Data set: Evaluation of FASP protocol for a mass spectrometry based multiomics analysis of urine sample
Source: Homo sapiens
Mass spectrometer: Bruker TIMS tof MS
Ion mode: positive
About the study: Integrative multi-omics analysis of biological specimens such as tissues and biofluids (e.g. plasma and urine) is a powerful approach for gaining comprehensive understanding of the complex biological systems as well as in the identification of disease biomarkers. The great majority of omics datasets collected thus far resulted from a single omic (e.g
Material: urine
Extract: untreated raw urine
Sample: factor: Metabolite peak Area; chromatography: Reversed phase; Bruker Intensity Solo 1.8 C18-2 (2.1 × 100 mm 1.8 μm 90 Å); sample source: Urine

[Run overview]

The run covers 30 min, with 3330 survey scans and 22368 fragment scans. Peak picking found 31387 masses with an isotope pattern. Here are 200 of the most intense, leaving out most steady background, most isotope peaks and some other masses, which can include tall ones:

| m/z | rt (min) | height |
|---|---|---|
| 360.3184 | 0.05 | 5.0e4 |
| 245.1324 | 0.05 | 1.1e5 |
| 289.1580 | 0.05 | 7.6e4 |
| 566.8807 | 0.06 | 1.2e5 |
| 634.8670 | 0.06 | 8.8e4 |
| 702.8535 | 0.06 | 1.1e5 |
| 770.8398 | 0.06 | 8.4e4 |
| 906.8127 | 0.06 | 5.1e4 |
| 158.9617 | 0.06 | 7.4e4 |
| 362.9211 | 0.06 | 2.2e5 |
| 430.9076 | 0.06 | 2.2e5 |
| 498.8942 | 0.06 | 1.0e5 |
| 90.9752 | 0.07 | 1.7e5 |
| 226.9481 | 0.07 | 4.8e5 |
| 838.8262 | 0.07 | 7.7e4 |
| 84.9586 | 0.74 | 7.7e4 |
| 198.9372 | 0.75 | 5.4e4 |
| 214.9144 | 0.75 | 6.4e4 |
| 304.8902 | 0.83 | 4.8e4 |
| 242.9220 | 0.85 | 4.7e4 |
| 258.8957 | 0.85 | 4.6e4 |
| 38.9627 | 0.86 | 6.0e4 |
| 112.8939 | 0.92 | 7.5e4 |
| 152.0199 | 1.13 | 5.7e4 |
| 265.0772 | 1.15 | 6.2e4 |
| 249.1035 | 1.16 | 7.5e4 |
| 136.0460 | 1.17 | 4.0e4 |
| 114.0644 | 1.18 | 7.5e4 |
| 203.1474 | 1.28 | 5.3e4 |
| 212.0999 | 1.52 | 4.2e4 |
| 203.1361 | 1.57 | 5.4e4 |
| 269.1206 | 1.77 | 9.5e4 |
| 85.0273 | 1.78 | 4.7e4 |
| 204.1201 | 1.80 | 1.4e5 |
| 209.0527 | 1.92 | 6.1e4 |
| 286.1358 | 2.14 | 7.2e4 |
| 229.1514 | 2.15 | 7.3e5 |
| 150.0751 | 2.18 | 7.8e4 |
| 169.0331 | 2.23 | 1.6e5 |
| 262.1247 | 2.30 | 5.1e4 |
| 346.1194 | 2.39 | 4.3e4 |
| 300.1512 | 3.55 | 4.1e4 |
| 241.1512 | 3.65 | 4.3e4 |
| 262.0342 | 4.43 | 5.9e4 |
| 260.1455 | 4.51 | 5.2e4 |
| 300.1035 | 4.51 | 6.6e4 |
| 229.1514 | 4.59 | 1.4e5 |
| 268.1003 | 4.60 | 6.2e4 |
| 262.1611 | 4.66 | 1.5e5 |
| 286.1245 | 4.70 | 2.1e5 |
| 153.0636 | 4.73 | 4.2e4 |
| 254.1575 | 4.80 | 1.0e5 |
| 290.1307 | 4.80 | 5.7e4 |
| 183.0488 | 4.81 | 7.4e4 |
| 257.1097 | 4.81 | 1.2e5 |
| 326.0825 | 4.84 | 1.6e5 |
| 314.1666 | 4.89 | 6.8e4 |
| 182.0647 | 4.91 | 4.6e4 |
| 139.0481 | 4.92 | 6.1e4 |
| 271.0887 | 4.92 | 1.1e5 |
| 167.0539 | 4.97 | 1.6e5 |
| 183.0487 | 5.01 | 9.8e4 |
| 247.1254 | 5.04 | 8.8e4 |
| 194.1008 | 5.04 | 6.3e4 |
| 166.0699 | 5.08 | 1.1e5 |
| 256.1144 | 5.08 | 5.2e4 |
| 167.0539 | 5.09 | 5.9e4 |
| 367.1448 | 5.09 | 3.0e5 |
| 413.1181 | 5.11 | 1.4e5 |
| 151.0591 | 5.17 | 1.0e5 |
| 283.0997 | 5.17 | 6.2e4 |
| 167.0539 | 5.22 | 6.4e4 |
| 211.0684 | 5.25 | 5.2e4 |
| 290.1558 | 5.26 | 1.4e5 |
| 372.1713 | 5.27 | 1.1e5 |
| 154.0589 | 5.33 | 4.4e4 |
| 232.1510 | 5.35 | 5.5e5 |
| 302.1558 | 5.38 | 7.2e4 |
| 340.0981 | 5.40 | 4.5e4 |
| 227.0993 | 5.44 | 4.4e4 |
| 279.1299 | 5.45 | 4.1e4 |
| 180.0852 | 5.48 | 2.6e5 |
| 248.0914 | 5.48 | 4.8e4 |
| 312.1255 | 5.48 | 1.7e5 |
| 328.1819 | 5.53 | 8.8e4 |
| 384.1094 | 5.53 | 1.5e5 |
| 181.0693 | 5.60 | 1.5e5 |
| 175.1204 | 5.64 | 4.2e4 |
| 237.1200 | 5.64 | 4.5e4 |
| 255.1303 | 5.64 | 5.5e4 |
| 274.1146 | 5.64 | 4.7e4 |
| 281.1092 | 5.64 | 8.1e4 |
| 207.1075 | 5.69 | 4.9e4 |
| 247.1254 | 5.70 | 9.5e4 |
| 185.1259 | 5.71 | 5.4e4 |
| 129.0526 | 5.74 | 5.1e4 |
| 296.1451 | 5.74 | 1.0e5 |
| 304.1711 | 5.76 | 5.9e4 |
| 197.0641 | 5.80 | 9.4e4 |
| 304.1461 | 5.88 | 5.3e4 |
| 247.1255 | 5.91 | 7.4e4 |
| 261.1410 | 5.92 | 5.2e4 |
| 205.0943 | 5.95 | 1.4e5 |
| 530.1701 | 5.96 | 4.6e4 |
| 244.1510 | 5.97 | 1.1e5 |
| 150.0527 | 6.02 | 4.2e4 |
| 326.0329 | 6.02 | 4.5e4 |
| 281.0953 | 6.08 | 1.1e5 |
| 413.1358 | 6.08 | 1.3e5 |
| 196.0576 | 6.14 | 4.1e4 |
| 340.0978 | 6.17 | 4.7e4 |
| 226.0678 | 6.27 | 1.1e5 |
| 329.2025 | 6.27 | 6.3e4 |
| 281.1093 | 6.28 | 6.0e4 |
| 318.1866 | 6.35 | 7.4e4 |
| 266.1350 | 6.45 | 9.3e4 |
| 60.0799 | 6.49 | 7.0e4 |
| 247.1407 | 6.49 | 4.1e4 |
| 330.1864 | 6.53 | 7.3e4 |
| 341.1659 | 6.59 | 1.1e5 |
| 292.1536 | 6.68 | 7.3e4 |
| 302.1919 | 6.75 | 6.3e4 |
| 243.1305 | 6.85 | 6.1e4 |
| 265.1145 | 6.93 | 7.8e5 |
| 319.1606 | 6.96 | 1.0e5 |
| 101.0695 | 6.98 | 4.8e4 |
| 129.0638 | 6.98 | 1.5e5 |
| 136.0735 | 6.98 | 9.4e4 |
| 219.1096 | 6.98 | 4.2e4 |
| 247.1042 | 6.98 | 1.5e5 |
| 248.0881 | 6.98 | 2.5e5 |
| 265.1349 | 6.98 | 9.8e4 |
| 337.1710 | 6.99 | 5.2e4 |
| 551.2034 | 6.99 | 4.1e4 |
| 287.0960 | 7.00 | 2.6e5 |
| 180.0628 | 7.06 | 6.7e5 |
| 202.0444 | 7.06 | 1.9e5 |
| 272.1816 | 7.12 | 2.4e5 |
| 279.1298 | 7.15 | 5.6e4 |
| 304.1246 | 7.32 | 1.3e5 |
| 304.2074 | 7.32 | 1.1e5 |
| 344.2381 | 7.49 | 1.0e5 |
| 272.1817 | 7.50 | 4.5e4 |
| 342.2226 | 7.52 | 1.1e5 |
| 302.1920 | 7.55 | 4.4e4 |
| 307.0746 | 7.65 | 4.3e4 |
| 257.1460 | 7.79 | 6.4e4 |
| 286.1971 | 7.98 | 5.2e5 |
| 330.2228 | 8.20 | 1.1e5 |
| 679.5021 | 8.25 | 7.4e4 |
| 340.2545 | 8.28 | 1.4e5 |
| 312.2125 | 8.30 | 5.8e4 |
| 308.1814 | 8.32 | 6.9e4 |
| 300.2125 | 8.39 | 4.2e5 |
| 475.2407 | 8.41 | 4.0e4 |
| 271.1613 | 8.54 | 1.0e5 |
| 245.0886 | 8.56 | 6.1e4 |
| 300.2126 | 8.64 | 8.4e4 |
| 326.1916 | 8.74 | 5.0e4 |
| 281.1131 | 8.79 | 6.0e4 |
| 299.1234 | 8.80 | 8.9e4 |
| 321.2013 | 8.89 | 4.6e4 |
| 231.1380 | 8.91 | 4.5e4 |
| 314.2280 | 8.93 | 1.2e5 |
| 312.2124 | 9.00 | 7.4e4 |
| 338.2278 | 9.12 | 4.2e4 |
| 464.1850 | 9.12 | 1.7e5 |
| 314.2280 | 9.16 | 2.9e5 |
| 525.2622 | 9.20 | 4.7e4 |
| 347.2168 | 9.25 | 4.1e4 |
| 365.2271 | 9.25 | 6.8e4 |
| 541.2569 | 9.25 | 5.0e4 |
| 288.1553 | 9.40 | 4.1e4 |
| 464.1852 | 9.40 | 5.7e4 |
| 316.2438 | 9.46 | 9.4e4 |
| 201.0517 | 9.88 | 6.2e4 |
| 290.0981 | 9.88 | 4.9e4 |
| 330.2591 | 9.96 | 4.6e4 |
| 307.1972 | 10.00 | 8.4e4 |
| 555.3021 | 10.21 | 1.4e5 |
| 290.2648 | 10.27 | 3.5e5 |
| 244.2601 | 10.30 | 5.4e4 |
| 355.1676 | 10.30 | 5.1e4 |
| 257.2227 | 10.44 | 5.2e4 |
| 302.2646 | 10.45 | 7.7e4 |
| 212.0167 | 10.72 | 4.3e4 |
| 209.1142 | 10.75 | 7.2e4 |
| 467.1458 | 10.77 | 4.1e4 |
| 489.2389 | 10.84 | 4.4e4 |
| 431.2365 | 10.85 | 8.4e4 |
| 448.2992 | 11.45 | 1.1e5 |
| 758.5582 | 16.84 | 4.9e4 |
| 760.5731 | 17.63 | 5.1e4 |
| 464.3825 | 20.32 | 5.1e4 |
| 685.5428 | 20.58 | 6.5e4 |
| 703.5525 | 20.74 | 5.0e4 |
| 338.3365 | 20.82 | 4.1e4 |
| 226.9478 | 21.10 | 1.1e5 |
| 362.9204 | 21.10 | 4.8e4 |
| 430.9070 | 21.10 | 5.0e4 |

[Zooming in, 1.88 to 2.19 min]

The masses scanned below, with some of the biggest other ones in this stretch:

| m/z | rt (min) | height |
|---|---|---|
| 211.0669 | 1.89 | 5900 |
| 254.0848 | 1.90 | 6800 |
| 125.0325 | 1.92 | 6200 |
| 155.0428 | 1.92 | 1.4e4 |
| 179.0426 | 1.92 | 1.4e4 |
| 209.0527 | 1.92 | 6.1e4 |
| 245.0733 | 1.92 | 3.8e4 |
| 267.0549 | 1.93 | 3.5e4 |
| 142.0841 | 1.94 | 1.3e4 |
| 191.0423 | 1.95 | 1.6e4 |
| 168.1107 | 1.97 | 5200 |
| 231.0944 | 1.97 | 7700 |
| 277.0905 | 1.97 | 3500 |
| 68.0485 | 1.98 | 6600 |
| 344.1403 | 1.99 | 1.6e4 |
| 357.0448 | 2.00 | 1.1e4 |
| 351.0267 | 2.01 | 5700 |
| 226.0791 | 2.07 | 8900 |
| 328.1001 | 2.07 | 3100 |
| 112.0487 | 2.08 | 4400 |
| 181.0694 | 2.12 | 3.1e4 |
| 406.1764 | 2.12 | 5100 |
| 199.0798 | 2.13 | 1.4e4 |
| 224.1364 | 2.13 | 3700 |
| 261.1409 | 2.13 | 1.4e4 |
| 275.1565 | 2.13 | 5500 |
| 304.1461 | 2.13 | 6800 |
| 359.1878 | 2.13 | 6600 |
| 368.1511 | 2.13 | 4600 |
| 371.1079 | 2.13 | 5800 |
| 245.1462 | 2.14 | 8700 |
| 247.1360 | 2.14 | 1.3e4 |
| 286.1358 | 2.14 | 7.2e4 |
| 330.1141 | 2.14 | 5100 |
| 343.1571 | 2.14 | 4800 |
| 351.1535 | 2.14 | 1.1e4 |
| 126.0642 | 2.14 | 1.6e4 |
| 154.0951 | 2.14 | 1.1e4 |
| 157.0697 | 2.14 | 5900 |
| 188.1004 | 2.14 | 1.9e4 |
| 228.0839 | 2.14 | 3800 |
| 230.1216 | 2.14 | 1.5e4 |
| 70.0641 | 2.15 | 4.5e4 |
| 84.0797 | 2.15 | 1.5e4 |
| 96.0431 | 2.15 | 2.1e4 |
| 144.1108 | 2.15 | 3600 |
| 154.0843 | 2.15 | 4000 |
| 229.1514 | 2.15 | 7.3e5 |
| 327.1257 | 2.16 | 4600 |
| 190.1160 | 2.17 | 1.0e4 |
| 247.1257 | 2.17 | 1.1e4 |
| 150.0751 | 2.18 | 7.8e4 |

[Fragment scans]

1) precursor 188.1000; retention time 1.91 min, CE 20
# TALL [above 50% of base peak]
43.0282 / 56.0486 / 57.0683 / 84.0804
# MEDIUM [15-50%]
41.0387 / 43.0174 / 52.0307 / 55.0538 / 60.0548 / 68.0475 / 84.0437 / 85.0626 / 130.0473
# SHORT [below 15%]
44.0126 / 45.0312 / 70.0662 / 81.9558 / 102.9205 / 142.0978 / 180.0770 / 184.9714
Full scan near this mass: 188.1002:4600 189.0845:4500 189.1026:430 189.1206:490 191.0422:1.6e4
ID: Ion C7H14N3O3+, likely [M+H]+ of C7H13N3O3; structure open.
Peak formulas, by exact mass: 41.0387 C3H5+ loss of C4H9N3O3; 43.0174 C2H3O+ loss of C5H11N3O2; 44.0126 CH2NO+ loss of C6H12N2O2; 55.0538 C4H7+ loss of C3H7N3O3; 56.0486 C3H6N+ loss of C4H8N2O3; 57.0683 C4H9+ loss of C3H5N3O3; 68.0475 C4H6N+ loss of C3H8N2O3; 70.0662 C4H8N+ loss of C3H6N2O3; 84.0437 C4H6NO+ loss of C3H8N2O2; 84.0804 C5H10N+ loss of C2H4N2O3; 130.0473 C5H8NO3+ loss of C2H6N2; 142.0978 C6H12N3O+ loss of CH2O2
Possible structures for C7H13N3O3 [M+H]+ (probability): 6-(diaminomethylideneamino)-2-oxohexanoic acid, NC(N)=NCCCCC(=O)C(=O)O (22%); 5-guanidino-3-methyl-2-oxopentanoic acid, CC(CCNC(=N)N)C(=O)C(=O)O (14%); something else (64%)

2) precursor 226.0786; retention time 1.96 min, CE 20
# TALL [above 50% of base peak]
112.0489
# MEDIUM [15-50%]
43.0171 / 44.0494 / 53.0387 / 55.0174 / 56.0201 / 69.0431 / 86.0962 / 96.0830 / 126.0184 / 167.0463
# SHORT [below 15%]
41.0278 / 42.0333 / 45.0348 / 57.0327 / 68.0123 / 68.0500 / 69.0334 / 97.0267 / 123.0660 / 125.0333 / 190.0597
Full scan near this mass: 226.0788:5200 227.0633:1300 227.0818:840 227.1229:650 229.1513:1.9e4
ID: Ion formula C9H12N3O4+; adduct and structure open. This scan alone may not settle the call.
Peak formulas, by exact mass: 42.0333 C2H4N+ loss of C7H8N2O4; 43.0171 C2H3O+ loss of C7H9N3O3; 44.0494 C2H6N+ loss of C7H6N2O4; 45.0348 C2H5O+ loss of C7H7N3O3; 53.0387 C4H5+ loss of C5H7N3O4; 55.0174 C3H3O+ loss of C6H9N3O3; 57.0327 C3H5O+ loss of C6H7N3O3; 68.0123 C3H2NO+ loss of C6H10N2O3; 68.0500 C4H6N+ loss of C5H6N2O4; 69.0334 C4H5O+ loss of C5H7N3O3; 69.0431 C3H5N2+ loss of C6H7NO4; 112.0489 C4H6N3O+ loss of C5H6O3; 125.0333 C5H5N2O2+ loss of C4H7NO2; 126.0184 C5H4NO3+ loss of C4H8N2O; 190.0597 C9H8N3O2+ loss of 2 H2O
Possible structures for C9H11N3O4 [M+H]+ (probability): N=c1ccn2c(n1)OC1C(CO)OC2C1O (9%); N=c1ccn2c(n1)OCC1C(O)C(O)OC12 (8%); something else (83%)

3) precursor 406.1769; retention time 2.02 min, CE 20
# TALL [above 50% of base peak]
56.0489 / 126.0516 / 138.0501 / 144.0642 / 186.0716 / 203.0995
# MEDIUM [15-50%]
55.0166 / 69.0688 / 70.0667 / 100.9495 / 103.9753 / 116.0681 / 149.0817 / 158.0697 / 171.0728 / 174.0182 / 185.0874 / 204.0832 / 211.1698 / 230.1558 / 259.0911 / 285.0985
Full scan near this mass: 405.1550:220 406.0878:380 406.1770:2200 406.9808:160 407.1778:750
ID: Neutral losses: C8H13NO5 to 203.0995. Small ions: 116.0681 C5H10NO2+, 69.0688 C5H9+, 56.0489 C3H6N+, 55.0166 C3H3O+. Candidate ion formulas, none certain: C14H29N3NaO9+, score 0.24.

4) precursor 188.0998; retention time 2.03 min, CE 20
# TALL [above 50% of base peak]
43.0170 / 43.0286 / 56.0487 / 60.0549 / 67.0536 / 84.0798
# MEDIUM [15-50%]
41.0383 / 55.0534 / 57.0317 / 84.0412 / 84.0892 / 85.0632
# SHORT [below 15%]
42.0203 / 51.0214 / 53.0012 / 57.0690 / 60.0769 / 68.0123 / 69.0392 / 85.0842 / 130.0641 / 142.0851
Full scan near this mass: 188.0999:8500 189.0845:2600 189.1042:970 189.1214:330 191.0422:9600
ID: Ion C7H14N3O3+, likely [M+H]+ of C7H13N3O3; structure open.
Peak formulas, by exact mass: 41.0383 C3H5+ loss of C4H9N3O3; 43.0170 C2H3O+ loss of C5H11N3O2; 51.0214 C4H3+ loss of C3H11N3O3; 53.0012 C3HO+ loss of C4H13N3O2; 55.0534 C4H7+ loss of C3H7N3O3; 56.0487 C3H6N+ loss of C4H8N2O3; 57.0690 C4H9+ loss of C3H5N3O3; 67.0536 C5H7+ loss of C2H7N3O3; 68.0123 C3H2NO+ loss of C4H12N2O2; 84.0798 C5H10N+ loss of C2H4N2O3; 85.0632 C5H9O+ loss of C2H5N3O2
Possible structures for C7H13N3O3 [M+H]+ (probability): 6-(diaminomethylideneamino)-2-oxohexanoic acid, NC(N)=NCCCCC(=O)C(=O)O (22%); 5-guanidino-3-methyl-2-oxopentanoic acid, CC(CCNC(=N)N)C(=O)C(=O)O (14%); something else (64%)

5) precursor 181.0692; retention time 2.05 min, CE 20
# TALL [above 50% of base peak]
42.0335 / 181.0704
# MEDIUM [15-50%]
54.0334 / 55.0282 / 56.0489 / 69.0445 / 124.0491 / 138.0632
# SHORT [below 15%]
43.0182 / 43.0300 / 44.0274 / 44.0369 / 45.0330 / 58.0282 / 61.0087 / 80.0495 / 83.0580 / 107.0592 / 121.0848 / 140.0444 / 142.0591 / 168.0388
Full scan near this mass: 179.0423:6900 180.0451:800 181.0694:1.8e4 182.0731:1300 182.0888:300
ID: Ion C7H9N4O2+, likely [M+H]+ of C7H8N4O2; structure open.
Peak formulas, by exact mass: 42.0335 C2H4N+ loss of C5H5N3O2; 43.0182 C2H3O+ loss of C5H6N4O; 45.0330 C2H5O+ loss of C5H4N4O; 54.0334 C3H4N+ loss of C4H5N3O2; 55.0282 C2H3N2+ loss of C5H6N2O2; 56.0489 C3H6N+ loss of C4H3N3O2; 58.0282 C2H4NO+ loss of C5H5N3O; 69.0445 C3H5N2+ loss of C4H4N2O2; 80.0495 C5H6N+ loss of C2H3N3O2; 107.0592 C6H7N2+ loss of CH2N2O2; 124.0491 C5H6N3O+ loss of C2H3NO; 140.0444 C5H6N3O2+ loss of C2H3N; 142.0591 C5H8N3O2+ loss of C2HN; 181.0704 precursor
Possible structures for C7H8N4O2 [M+H]+ (probability): 1,8-dimethyl-3,7-dihydropurine-2,6-dione, Cc1nc2[nH]c(=O)n(C)c(=O)c2[nH]1 (16%); 3,6-dimethyl-7,9-dihydropurine-2,8-dione, Cc1nc(=O)n(C)c2[nH]c(=O)[nH]c12 (13%); Paraxanthine, Cn1c(O)nc2ncn(C)c2c1=O (12%); 1,7-dimethyl-9H-purine-6,8-dione, Cn1cnc2[nH]c(=O)n(C)c2c1=O (6%); something else (53%)

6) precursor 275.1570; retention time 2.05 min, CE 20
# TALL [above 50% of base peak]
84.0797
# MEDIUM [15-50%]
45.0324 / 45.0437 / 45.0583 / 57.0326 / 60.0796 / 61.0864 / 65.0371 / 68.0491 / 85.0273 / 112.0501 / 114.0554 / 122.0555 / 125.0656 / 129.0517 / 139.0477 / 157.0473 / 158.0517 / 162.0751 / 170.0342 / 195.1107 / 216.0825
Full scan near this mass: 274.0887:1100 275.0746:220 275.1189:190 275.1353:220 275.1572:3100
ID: Neutral losses: C3H9N to 216.0825. Small ions: 114.0554 C5H8NO2+, 84.0797 C5H10N+, 60.0796 C3H10N+, 57.0326 C3H5O+, 45.0324 C2H5O+. Possible markers: 84.0797 (lysine or pipecolate immonium).

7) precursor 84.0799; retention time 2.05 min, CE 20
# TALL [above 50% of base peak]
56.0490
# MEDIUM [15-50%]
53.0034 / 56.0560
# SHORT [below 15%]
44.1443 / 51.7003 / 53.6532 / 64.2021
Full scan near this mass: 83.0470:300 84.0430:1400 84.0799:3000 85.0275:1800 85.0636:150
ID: Appears at about the same time as scan 1, whose fragments include this mass, so it may be a piece formed before the scan. From this scan alone: Ion C5H10N+, likely [M+H]+ of C5H9N; structure open.
Peak formulas, by exact mass: 56.0490 C3H6N+ loss of C2H4
Possible structures for C5H9N [M+H]+ (probability): Pentanenitrile, CCCCC#N (21%); 2-Methylbutyronitrile, CCC(C)C#N (6%); 1-methyl-1-azaspiro[2.2]pentane, CN1CC12CC2 (3%); something else (70%)

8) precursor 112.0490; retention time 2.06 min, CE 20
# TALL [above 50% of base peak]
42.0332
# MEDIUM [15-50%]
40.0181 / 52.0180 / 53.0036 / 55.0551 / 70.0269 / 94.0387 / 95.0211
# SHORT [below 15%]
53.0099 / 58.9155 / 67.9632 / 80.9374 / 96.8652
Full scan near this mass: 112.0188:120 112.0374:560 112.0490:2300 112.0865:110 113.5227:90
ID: Appears at about the same time as scan 2, whose fragments include this mass, so it may be a piece broken off in the ion source. Going by this scan only: Ion formula C4H6N3O+; adduct and structure open.
Peak formulas, by exact mass: 40.0181 C2H2N+ loss of C2H4N2O; 42.0332 C2H4N+ loss of C2H2N2O; 52.0180 C3H2N+ loss of CH4N2O; 53.0036 C3HO+ loss of CH5N3; 70.0269 C3H4NO+ loss of CH2N2; 94.0387 C4H4N3+ loss of H2O

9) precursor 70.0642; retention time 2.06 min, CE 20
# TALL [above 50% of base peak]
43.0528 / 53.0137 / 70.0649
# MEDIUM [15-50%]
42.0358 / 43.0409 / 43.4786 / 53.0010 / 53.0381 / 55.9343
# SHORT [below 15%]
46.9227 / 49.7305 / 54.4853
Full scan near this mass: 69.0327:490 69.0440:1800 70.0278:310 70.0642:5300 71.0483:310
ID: Ion formula C4H8N+; adduct and structure open. This scan alone may not settle the call.

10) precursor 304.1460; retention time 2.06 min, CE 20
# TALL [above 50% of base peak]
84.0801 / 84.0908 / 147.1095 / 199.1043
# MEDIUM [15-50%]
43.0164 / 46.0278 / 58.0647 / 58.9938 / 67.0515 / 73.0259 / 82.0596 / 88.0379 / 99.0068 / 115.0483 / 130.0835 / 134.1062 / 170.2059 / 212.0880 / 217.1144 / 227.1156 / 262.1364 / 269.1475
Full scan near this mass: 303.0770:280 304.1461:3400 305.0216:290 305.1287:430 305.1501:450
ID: Ion formula probably C12H22N3O6+. This scan alone may not settle the call.

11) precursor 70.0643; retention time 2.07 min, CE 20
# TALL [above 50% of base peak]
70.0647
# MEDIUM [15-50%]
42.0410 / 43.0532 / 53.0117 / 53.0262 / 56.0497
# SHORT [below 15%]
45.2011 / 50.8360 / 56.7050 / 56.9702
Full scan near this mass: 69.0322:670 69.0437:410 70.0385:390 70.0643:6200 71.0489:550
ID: Ion formula C4H8N+; adduct and structure open. This scan alone may not settle the call.

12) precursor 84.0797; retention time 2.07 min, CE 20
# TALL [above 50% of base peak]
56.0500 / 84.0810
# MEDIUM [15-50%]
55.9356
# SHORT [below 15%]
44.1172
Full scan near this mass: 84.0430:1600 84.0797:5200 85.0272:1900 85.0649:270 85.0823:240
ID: Comes out with scan 1, which has this ion among its fragments, so it may be a piece formed before the scan. Going by this scan only: Ion formula C5H10N+; adduct and structure open. This scan alone may not settle the call.
Peak formulas, by exact mass: 56.0500 C3H6N+ loss of C2H4; 84.0810 precursor

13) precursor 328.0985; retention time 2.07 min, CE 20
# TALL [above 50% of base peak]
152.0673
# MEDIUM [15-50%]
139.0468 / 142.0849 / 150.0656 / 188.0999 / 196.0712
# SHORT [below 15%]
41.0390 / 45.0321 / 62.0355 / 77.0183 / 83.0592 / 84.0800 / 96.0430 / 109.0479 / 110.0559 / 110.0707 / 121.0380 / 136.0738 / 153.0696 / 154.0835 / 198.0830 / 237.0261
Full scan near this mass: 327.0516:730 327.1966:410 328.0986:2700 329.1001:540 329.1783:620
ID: [M+H]+ of C14H17NO8; a weak lead is Acetaminophen glucuronide, CC(=O)Nc1ccc(OC2OC(C(=O)O)C(O)C(O)C2O)cc1 or something close to it.
Peak formulas, by exact mass: 41.0390 C3H5+; 45.0321 C2H5O+; 84.0800 C5H10N+; 96.0430 C5H6NO+; 109.0479 C3H9O4+; 136.0738 C8H10NO+ loss of C6H8O7; 142.0849 C7H12NO2+ loss of C7H6O6

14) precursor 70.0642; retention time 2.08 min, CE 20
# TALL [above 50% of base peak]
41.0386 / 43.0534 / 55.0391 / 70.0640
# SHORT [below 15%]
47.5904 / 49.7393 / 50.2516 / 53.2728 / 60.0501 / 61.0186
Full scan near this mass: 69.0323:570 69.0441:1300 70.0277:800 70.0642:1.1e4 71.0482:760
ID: Ion formula probably C4H8N+. This scan alone may not settle the call.

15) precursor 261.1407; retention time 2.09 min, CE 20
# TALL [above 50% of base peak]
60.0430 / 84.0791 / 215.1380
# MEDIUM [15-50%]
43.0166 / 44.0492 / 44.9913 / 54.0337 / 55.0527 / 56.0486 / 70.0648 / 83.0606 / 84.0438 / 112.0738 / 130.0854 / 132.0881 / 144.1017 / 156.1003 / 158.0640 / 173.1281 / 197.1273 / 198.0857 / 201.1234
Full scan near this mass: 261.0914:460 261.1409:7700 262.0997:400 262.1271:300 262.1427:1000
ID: Ion C11H21N2O5+, likely [M+H]+ of C11H20N2O5; structure open. Class: Carboxylic acids and derivatives. This scan alone may not settle the call.
Peak formulas, by exact mass: 43.0166 C2H3O+; 44.0492 C2H6N+; 54.0337 C3H4N+; 55.0527 C4H7+; 56.0486 C3H6N+; 60.0430 C2H6NO+; 70.0648 C4H8N+ loss of C7H13NO5; 83.0606 C4H7N2+ loss of C7H14O5; 84.0438 C4H6NO+ loss of C7H15NO4; 84.0791 C5H10N+ loss of C6H11NO5; 112.0738 C6H10NO+ loss of C5H11NO4; 130.0854 C6H12NO2+ loss of C5H9NO3; 144.1017 C7H14NO2+ loss of C4H7NO3; 156.1003 C8H14NO2+ loss of C3H7NO3; 173.1281 C8H17N2O2+ loss of C3H4O3; 197.1273 C10H17N2O2+ loss of CH2O2 + H2O; 201.1234 C9H17N2O3+ loss of C2H4O2; 215.1380 C10H19N2O3+ loss of CH2O2
Possible structures for C11H20N2O5 [M+H]+ (probability): CC(=O)NC(CCCCNC(C)C(=O)O)C(=O)O (12%); something else (88%)

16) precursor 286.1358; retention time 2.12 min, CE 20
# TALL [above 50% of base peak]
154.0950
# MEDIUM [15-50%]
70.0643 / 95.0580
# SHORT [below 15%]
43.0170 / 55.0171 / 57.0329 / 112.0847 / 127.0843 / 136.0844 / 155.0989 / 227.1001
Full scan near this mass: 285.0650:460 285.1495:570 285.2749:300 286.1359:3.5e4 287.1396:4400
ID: Ion C12H20N3O5+, likely [M+H]+ of C12H19N3O5; structure open.
Peak formulas, by exact mass: 43.0170 C2H3O+; 55.0171 C3H3O+; 57.0329 C3H5O+; 70.0643 C4H8N+; 95.0580 C5H7N2+ loss of C7H13NO5; 112.0847 C5H10N3+ loss of C7H10O5; 127.0843 C6H11N2O+ loss of C6H9NO4; 136.0844 C7H10N3+ loss of C5H10O5; 154.0950 C7H12N3O+ loss of C5H8O4; 227.1001 C10H15N2O4+ loss of C2H5NO
Possible structures for C12H19N3O5 [M+H]+ (probability): CC(=O)NCCc1cn(C2OC(CO)C(O)C2O)cn1 (in silico) (17%); something else (83%)

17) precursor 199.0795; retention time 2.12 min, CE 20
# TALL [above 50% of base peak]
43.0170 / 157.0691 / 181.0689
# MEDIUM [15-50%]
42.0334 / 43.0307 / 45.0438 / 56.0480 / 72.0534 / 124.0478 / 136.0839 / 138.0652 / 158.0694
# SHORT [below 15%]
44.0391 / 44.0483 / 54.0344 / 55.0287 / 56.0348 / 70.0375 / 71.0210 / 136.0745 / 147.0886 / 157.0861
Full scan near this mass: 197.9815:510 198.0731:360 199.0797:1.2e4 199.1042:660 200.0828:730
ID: Ion formula C7H11N4O3+; adduct and structure open. This scan alone may not settle the call.
Peak formulas, by exact mass: 42.0334 C2H4N+ loss of C5H7N3O3; 43.0170 C2H3O+ loss of C5H8N4O2; 44.0483 C2H6N+ loss of C5H5N3O3; 54.0344 C3H4N+ loss of C4H7N3O3; 55.0287 C2H3N2+ loss of C5H8N2O3; 56.0480 C3H6N+ loss of C4H5N3O3; 138.0652 C6H8N3O+ loss of CH3NO2

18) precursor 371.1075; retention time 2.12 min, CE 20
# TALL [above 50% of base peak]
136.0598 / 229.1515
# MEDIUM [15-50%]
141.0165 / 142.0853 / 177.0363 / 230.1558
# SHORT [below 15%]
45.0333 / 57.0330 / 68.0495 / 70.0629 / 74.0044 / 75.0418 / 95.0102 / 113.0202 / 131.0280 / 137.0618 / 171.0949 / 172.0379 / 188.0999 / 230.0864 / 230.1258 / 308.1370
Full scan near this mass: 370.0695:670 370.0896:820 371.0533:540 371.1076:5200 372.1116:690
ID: Small ions: 75.0418 C3H7O2+, 70.0629 C4H8N+, 57.0330 C3H5O+, 45.0333 C2H5O+.

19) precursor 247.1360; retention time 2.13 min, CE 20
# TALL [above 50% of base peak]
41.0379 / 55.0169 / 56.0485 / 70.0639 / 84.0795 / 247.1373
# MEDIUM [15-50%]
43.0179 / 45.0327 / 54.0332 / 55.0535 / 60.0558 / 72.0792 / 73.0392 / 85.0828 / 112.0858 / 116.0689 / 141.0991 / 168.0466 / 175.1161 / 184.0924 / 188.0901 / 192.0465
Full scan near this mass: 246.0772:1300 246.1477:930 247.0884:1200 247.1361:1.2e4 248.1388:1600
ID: Small ions: 116.0689 C5H10NO2+, 84.0795 C5H10N+, 72.0792 C4H10N+, 70.0639 C4H8N+, 55.0535 C4H7+, 55.0169 C3H3O+, 45.0327 C2H5O+, 43.0179 C2H3O+, 41.0379 C3H5+. Possible markers: 84.0795 (lysine or pipecolate immonium), 70.0639 (proline immonium).

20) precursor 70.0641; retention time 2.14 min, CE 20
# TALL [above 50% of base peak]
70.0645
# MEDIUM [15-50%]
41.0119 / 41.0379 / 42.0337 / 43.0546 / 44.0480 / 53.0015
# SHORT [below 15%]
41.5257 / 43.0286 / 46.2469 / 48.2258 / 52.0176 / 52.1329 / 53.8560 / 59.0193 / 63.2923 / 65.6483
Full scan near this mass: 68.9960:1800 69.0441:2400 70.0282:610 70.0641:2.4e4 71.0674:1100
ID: Ion formula C4H8N+; adduct and structure open. This scan alone may not settle the call.

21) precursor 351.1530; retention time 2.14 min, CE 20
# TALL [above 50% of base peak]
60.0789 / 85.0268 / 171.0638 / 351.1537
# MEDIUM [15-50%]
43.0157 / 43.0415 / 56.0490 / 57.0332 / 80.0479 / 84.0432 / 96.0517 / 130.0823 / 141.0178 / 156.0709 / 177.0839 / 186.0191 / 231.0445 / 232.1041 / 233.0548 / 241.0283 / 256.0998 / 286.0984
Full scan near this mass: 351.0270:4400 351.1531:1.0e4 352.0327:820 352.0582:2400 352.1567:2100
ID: Small ions: 60.0789 C3H10N+, 57.0332 C3H5O+, 56.0490 C3H6N+, 43.0157 C2H3O+.

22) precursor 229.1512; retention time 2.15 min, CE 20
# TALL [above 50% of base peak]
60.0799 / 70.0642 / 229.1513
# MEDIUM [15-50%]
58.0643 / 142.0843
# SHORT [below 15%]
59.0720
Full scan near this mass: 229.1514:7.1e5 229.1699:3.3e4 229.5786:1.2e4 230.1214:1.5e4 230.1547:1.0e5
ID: Ion formula probably C11H21N2O3+.
Peak formulas, by exact mass: 58.0643 C3H8N+ loss of C8H13NO3; 60.0799 C3H10N+ loss of C8H11NO3; 70.0642 C4H8N+ loss of C7H13NO3; 142.0843 C7H12NO2+ loss of C4H9NO; 229.1513 precursor

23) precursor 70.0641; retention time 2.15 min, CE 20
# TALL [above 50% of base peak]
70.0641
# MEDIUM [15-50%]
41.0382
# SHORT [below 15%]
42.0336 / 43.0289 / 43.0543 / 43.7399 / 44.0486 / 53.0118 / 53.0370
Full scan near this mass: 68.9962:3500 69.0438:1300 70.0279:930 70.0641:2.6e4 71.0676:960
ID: [M+H]+ of C4H7N; best candidate, uncertain: Butyronitrile, CCCC#N. Class: Organonitrogen compounds. This scan alone may not settle the call.
Peak formulas, by exact mass: 41.0382 C3H5+ loss of CH3N; 42.0336 C2H4N+ loss of C2H4; 43.0543 C3H7+ loss of HCN; 44.0486 C2H6N+ loss of C2H2; 53.0370 C4H5+ loss of NH3; 70.0641 precursor
Possible structures for C4H7N [M+H]+ (probability): Butyronitrile, CCCC#N (50%); 1-Pyrroline, C1=NCCC1 (7%); 2-methylcyclopropan-1-imine, CC1CC1=N (3%); something else (40%)

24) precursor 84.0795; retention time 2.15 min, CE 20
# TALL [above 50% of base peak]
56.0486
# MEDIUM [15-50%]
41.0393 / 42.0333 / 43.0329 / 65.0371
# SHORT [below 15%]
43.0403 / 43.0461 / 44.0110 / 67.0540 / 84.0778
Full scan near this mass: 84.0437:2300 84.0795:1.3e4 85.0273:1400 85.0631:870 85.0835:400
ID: This mass peaks at the same time as that of scan 1, whose fragments include this mass, so it may be a piece broken off in the ion source. Going by this scan only: Ion C5H10N+, likely [M+H]+ of C5H9N; structure open.
Peak formulas, by exact mass: 41.0393 C3H5+ loss of C2H5N; 42.0333 C2H4N+ loss of C3H6; 56.0486 C3H6N+ loss of C2H4; 67.0540 C5H7+ loss of NH3

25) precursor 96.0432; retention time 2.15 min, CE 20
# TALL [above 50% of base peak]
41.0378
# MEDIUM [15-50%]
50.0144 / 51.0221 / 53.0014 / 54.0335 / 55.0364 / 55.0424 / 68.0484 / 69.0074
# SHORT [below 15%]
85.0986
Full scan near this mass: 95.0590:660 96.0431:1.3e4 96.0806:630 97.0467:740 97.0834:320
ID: Ion C5H6NO+, likely [M+H]+ of C5H5NO; structure open.
Peak formulas, by exact mass: 41.0378 C3H5+ loss of C2HNO; 51.0221 C4H3+ loss of CH3NO; 53.0014 C3HO+ loss of C2H5N; 54.0335 C3H4N+ loss of C2H2O; 68.0484 C4H6N+ loss of CO

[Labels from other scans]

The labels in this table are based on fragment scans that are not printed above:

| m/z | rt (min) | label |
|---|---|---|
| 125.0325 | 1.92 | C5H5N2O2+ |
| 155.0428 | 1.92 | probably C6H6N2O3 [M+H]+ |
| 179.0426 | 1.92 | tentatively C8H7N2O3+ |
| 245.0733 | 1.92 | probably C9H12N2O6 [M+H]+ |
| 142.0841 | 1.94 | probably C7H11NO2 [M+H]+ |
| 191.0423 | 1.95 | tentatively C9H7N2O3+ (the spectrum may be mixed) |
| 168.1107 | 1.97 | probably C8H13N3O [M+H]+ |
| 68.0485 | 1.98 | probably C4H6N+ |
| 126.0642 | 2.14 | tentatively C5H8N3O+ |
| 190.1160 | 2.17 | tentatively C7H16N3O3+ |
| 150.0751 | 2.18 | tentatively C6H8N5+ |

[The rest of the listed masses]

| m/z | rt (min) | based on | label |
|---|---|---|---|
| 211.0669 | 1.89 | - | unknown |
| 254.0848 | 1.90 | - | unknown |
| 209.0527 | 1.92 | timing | probably [M+H-2H2O]+ of the molecule that gives 245.0733 (C9H12N2O6) |
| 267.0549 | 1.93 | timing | probably [M+Na]+ of the molecule that gives 245.0733 (C9H12N2O6) |
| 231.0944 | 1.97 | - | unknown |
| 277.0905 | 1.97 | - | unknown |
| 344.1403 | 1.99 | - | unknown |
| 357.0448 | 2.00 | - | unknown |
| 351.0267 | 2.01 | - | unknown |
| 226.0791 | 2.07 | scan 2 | probably C9H12N3O4+ |
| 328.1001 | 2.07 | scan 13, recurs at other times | tentatively Acetaminophen glucuronide or an isomer, C14H17NO8 [M+H]+ (perhaps background, or a peak's tail) |
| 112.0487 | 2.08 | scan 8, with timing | C4H6N3O+, probably an in-source fragment of the molecule that gives 226.0791 (C9H12N3O4+) |
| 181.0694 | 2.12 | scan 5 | probably C7H8N4O2 [M+H]+ |
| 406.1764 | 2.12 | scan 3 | unknown |
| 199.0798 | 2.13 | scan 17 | probably C7H11N4O3+ |
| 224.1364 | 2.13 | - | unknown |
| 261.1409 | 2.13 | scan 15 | probably C11H20N2O5 [M+H]+ |
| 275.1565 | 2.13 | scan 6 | unknown |
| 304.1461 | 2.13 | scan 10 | tentatively C12H22N3O6+ |
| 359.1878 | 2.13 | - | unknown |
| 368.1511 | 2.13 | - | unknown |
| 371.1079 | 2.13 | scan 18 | unknown |
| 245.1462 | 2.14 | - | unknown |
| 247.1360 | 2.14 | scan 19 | unknown |
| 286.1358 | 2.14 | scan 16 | probably C12H19N3O5 [M+H]+ |
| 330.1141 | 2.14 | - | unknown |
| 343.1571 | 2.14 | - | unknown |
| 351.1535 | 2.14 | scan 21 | unknown |
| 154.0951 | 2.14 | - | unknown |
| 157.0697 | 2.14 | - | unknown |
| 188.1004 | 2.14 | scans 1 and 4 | probably C7H13N3O3 [M+H]+ |
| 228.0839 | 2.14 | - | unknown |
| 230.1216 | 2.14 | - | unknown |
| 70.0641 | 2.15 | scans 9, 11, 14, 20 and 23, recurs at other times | tentatively Butyronitrile, C4H7N [M+H]+, usually a lab contaminant (perhaps background, or a peak's tail) |
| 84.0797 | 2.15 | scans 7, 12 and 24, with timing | C5H10N+, probably an in-source fragment of the molecule that gives 188.1004 (C7H13N3O3) |
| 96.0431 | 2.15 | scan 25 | probably C5H5NO [M+H]+ |
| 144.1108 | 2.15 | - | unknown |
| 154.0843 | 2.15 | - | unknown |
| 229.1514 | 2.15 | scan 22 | tentatively C11H21N2O3+ |
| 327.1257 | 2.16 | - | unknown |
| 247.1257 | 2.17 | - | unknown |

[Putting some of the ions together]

- At 1.92 min, 3 masses probably come from one molecule, C9H12N2O6: 245.0733 [M+H]+, 267.0549 [M+Na]+ and 209.0527 [M+H-2H2O]+.
- At 2.14 min, 2 masses probably come from one molecule, C7H13N3O3: 188.1004 [M+H]+ and 84.0797 fragment.